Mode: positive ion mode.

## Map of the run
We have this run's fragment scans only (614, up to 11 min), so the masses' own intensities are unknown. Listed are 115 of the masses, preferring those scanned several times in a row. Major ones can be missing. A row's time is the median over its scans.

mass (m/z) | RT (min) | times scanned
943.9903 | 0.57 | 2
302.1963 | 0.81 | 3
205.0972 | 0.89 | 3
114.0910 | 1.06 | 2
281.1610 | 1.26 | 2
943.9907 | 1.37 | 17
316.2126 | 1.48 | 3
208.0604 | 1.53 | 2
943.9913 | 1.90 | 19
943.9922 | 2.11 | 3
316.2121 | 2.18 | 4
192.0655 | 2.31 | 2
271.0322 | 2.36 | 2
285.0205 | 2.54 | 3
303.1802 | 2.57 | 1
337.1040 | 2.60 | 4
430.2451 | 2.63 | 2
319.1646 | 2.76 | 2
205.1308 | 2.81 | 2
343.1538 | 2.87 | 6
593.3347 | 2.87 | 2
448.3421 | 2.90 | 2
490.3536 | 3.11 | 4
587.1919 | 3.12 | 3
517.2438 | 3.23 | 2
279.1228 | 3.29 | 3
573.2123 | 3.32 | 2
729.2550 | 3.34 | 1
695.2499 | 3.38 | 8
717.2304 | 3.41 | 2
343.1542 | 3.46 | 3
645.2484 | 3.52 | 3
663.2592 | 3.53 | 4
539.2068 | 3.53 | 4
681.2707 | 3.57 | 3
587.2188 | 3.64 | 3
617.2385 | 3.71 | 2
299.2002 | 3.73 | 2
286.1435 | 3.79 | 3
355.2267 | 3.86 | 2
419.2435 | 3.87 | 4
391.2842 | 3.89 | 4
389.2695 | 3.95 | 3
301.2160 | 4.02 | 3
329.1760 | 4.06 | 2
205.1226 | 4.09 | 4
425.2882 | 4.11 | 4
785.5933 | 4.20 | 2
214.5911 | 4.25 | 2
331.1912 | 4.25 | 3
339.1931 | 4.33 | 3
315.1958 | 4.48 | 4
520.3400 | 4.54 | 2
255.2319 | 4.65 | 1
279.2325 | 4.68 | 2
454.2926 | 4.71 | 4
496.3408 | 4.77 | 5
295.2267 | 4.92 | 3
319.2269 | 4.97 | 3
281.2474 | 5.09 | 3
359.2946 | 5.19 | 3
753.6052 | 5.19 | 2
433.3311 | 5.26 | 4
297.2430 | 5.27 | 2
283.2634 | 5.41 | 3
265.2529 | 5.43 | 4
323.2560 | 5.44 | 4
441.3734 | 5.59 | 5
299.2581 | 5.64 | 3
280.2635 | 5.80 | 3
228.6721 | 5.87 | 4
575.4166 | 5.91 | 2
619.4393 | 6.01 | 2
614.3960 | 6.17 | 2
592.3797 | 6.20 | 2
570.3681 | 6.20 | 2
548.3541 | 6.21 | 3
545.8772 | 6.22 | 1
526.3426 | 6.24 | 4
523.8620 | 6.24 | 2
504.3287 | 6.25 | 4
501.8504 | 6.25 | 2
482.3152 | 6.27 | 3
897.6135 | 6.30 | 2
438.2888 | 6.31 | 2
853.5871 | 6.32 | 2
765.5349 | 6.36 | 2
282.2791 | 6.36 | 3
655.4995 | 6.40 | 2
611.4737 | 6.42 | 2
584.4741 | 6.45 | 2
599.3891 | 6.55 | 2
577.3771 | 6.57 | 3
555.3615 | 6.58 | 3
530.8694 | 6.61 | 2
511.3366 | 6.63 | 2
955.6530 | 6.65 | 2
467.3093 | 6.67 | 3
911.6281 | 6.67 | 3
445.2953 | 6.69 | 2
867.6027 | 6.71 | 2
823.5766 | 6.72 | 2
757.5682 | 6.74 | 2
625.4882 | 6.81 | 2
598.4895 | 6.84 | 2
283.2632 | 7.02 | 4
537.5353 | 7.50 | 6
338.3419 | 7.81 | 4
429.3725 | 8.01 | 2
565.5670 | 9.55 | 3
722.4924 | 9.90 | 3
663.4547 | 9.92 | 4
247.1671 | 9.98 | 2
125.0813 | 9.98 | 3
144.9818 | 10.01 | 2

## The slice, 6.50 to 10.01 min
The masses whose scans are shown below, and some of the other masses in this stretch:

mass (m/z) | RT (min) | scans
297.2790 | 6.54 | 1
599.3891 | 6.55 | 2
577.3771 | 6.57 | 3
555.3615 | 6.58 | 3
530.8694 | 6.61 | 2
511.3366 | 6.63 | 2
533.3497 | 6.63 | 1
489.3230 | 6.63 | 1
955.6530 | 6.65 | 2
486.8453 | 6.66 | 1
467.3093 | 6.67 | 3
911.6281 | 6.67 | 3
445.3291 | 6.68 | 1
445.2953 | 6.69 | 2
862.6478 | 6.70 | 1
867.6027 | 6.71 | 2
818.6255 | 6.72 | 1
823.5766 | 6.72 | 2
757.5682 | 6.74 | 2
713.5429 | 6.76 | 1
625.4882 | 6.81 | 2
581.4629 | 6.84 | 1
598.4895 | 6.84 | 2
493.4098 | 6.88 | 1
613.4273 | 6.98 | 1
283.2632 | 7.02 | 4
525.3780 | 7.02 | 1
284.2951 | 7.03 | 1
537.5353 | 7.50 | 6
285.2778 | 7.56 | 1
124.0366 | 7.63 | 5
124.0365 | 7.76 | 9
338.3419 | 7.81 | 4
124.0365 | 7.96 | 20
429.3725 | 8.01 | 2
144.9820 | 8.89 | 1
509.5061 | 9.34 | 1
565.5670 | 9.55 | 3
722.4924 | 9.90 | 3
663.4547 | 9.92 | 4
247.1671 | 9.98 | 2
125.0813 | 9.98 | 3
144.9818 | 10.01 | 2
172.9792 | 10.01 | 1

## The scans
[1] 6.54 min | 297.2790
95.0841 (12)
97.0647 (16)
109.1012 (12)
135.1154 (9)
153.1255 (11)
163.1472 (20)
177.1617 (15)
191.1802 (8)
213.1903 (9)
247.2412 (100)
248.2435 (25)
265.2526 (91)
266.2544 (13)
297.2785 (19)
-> Likely formula C19H36O2 ([M+H]+, ion C19H37O2+). (p = 0.98). Class: Fatty Acyls.
Assigned peaks: 97.0647 C6H9O+; 109.1012 C8H13+ (loss of C11H24O2); 163.1472 C12H19+; 247.2412 C18H31+; 265.2526 C18H33O+ (loss of CH4O); 297.2785 C19H37O2+ (precursor)

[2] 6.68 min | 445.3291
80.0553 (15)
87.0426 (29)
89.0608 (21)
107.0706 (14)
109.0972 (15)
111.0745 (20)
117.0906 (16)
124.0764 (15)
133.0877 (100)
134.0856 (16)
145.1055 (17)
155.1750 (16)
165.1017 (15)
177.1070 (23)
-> By mass alone: 124.0764 C7H10NO+, 107.0706 C4H11O3+.

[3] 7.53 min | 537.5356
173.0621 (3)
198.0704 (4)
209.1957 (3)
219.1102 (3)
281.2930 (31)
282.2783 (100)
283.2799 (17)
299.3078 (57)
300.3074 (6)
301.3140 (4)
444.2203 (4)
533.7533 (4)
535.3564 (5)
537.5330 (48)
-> Tentatively N-[2-(hexadecanoylamino)ethyl]hexadecanamide, CCCCCCCCCCCCCCCC(=O)NCCNC(=O)CCCCCCCCCCCCCCC or a related isomer (C34H68N2O2, [M+H]+). (p = 0.63). Class: Fatty Acyls. A better scan would help confirm this.
Assigned peaks: 281.2930 C18H37N2+; 282.2783 C18H36NO+; 537.5330 C34H69N2O2+ (precursor)

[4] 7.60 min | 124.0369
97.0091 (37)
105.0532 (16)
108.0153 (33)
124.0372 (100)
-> Best ion formula, uncertain: C4H7NNaO2+. A better scan would help confirm this.

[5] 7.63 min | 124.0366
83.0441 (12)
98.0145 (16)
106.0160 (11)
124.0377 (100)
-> Best ion formula, uncertain: C4H7NNaO2+. A better scan would help confirm this.

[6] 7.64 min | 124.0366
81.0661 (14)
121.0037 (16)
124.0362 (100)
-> Best ion formula, uncertain: C4H7NNaO2+. A better scan would help confirm this.

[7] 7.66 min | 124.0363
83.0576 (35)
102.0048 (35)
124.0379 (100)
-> Best ion formula, uncertain: C4H7NNaO2+. A better scan would help confirm this.

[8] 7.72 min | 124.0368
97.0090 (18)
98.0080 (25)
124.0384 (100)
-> Best ion formula, uncertain: C4H7NNaO2+. A better scan would help confirm this.

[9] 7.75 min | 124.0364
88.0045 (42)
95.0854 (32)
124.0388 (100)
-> Best ion formula, uncertain: C4H7NNaO2+. A better scan would help confirm this.

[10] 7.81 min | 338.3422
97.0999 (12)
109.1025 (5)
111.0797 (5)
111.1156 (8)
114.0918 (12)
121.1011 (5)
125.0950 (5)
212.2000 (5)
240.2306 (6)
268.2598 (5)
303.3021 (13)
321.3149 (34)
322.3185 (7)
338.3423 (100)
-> Tentatively the lipid FA 22:1 amide (C22H43NO, [M+H]+). (p = 0.50).
Assigned peaks: 111.0797 C7H11O+; 111.1156 C8H15+; 114.0918 C6H12NO+; 121.1011 C9H13+; 125.0950 C8H13O+; 212.2000 C13H26NO+ (loss of C9H18); 240.2306 C15H30NO+ (loss of C7H14); 321.3149 C22H41O+ (loss of NH3); 338.3423 C22H44NO+ (precursor)

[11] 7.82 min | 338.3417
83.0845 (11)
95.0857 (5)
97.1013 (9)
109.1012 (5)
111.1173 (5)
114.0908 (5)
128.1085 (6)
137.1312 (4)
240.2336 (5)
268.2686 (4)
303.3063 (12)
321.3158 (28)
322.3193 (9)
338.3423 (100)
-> Likely formula C22H43NO ([M+H]+, ion C22H44NO+). (p = 0.95). Class: Fatty Acyls.
Assigned peaks: 83.0845 C6H11+; 95.0857 C7H11+; 97.1013 C7H13+; 109.1012 C8H13+; 111.1173 C8H15+; 114.0908 C6H12NO+; 240.2336 C15H30NO+ (loss of C7H14); 303.3063 C22H39+ (loss of H2O + NH3); 321.3158 C22H41O+ (loss of NH3); 338.3423 C22H44NO+ (precursor)

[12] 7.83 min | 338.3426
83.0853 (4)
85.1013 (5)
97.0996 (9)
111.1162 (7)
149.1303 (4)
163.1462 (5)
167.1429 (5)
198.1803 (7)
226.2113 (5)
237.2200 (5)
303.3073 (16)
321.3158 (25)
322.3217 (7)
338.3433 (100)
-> Tentatively the lipid FA 22:1 amide (C22H43NO, [M+H]+).

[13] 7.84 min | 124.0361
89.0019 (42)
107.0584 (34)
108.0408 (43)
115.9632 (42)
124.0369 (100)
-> Best ion formula, uncertain: C4H7NNaO2+. A better scan would help confirm this.

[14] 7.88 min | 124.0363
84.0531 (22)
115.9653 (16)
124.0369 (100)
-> Best ion formula, uncertain: C4H7NNaO2+. A better scan would help confirm this.

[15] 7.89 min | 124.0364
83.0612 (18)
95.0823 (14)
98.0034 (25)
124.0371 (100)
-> Best ion formula, uncertain: C4H7NNaO2+. A better scan would help confirm this.

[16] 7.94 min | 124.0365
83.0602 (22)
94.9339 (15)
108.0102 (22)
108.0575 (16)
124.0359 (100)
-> Best ion formula, uncertain: C4H7NNaO2+. A better scan would help confirm this.

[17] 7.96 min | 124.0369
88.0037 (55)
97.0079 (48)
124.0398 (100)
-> Best ion formula, uncertain: C4H7NNaO2+. A better scan would help confirm this.

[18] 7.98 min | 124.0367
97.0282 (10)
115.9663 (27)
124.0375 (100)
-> Best ion formula, uncertain: C4H7NNaO2+. A better scan would help confirm this.

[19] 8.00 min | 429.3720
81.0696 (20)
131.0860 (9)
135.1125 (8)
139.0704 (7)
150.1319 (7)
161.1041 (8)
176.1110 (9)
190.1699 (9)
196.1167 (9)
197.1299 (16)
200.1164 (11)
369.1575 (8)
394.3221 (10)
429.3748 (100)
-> Best ion formula, uncertain: C29H49O2+.

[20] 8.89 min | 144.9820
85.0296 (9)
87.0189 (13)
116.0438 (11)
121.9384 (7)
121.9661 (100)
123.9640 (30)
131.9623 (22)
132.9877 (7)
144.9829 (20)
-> Reads as inorganic or metal-containing ion. (p = 0.80)

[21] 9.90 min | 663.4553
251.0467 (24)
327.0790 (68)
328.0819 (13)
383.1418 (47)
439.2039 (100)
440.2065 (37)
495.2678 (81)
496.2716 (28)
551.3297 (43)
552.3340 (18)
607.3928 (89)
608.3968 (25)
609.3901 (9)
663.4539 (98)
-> [M+H]+, C42H63O4P, CC(C)(C)c1cc(C(C)(C)C)ccc1OP(=O)(Oc1ccc(C(C)(C)C)cc1C(C)(C)C)Oc1ccc(C(C)(C)C)cc1C(C)(C)C, Tris(2,4-di-tert-butylphenyl)phosphate [level 2]. (Organic acids and derivatives > Organic phosphoric acids and derivatives).
Assigned peaks: 383.1418 C22H24O4P+; 439.2039 C26H32O4P+; 495.2678 C30H40O4P+ (loss of C12H24); 551.3297 C34H48O4P+ (loss of C8H16); 607.3928 C38H56O4P+ (loss of C4H8); 663.4539 C42H64O4P+ (precursor)

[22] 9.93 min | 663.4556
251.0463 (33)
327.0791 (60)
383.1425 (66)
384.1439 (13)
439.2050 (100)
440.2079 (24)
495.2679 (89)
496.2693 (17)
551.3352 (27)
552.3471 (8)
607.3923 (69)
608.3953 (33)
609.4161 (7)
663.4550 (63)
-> Level 3: C42H63O4P | [M+H]+ | Tris(2,4-di-tert-butylphenyl)phosphate or isomer | CC(C)(C)c1ccc(OP(=O)(Oc2ccc(C(C)(C)C)cc2C(C)(C)C)Oc2ccc(C(C)(C)C)cc2C(C)(C)C)c(C(C)(C)C)c1. Belongs to Organic phosphoric acids and derivatives.
Assigned peaks: 383.1425 C22H24O4P+; 439.2050 C26H32O4P+; 495.2679 C30H40O4P+ (loss of C12H24); 607.3923 C38H56O4P+ (loss of C4H8); 663.4550 C42H64O4P+ (precursor)

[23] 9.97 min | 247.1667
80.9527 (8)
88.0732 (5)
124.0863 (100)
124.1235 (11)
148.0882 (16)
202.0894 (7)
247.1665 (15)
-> The ion is C12H19N6+. (p = 0.92).
Assigned peaks: 124.0863 C6H10N3+ (loss of C6H9N3); 247.1665 C12H19N6+ (precursor)

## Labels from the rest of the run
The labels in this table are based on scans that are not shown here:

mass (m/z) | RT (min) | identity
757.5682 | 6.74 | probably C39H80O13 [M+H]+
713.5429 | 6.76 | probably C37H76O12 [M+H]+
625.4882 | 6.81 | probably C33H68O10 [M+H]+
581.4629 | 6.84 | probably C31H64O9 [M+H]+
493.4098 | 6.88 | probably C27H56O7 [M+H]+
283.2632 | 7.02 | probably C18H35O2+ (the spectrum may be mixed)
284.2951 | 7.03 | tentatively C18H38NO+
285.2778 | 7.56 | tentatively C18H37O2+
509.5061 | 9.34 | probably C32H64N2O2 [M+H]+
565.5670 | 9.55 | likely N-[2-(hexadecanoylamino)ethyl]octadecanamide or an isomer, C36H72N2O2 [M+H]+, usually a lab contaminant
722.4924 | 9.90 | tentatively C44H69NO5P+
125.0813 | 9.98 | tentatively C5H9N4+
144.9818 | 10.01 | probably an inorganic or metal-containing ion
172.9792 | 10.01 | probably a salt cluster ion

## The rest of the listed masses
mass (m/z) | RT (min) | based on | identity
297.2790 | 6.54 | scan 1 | probably C19H36O2 [M+H]+
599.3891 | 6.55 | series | probably a PEG-type polymer or detergent, in a series 44.026 Da apart in neutral mass
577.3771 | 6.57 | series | probably a PEG-type polymer or detergent, in a series 44.026 Da apart in neutral mass
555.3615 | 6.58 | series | probably a PEG-type polymer or detergent, in a series 44.026 Da apart in neutral mass
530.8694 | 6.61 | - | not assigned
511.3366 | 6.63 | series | probably a PEG-type polymer or detergent, in a series 44.026 Da apart in neutral mass
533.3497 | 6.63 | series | probably a PEG-type polymer or detergent, in a series 44.026 Da apart in neutral mass
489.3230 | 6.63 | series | probably a PEG-type polymer or detergent, in a series 44.026 Da apart in neutral mass
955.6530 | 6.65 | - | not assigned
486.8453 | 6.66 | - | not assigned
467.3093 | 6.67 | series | probably a PEG-type polymer or detergent, in a series 44.026 Da apart in neutral mass
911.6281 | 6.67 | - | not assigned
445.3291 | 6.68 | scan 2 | not assigned
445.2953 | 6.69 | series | probably a PEG-type polymer or detergent, in a series 44.026 Da apart in neutral mass
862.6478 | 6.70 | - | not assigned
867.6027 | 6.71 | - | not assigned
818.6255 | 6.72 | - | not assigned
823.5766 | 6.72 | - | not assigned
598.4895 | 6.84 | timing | probably [M+NH4]+ of the molecule that gives 581.4629 (C31H64O9)
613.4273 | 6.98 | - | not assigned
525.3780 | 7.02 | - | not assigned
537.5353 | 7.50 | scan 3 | tentatively N-[2-(hexadecanoylamino)ethyl]hexadecanamide or an isomer, C34H68N2O2 [M+H]+, usually a lab contaminant
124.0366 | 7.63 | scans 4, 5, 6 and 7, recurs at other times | tentatively C4H7NNaO2+ (perhaps background, or a peak's tail)
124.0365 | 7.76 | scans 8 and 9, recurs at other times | tentatively C4H7NNaO2+ (perhaps background, or a peak's tail)
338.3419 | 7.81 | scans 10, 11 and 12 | tentatively FA 22:1 amide, C22H43NO [M+H]+, usually a lab contaminant
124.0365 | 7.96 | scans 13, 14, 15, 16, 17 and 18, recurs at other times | tentatively C4H7NNaO2+ (perhaps background, or a peak's tail)
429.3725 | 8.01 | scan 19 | tentatively C29H49O2+
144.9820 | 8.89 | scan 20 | probably an inorganic or metal-containing ion
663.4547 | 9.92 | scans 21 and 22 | putatively Tris(2,4-di-tert-butylphenyl)phosphate, C42H63O4P [M+H]+, usually a lab contaminant
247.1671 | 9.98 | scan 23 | C12H19N6+

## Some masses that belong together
- At 6.84 min, 2 masses probably come from one molecule, C31H64O9: 581.4629 [M+H]+ and 598.4895 [M+NH4]+.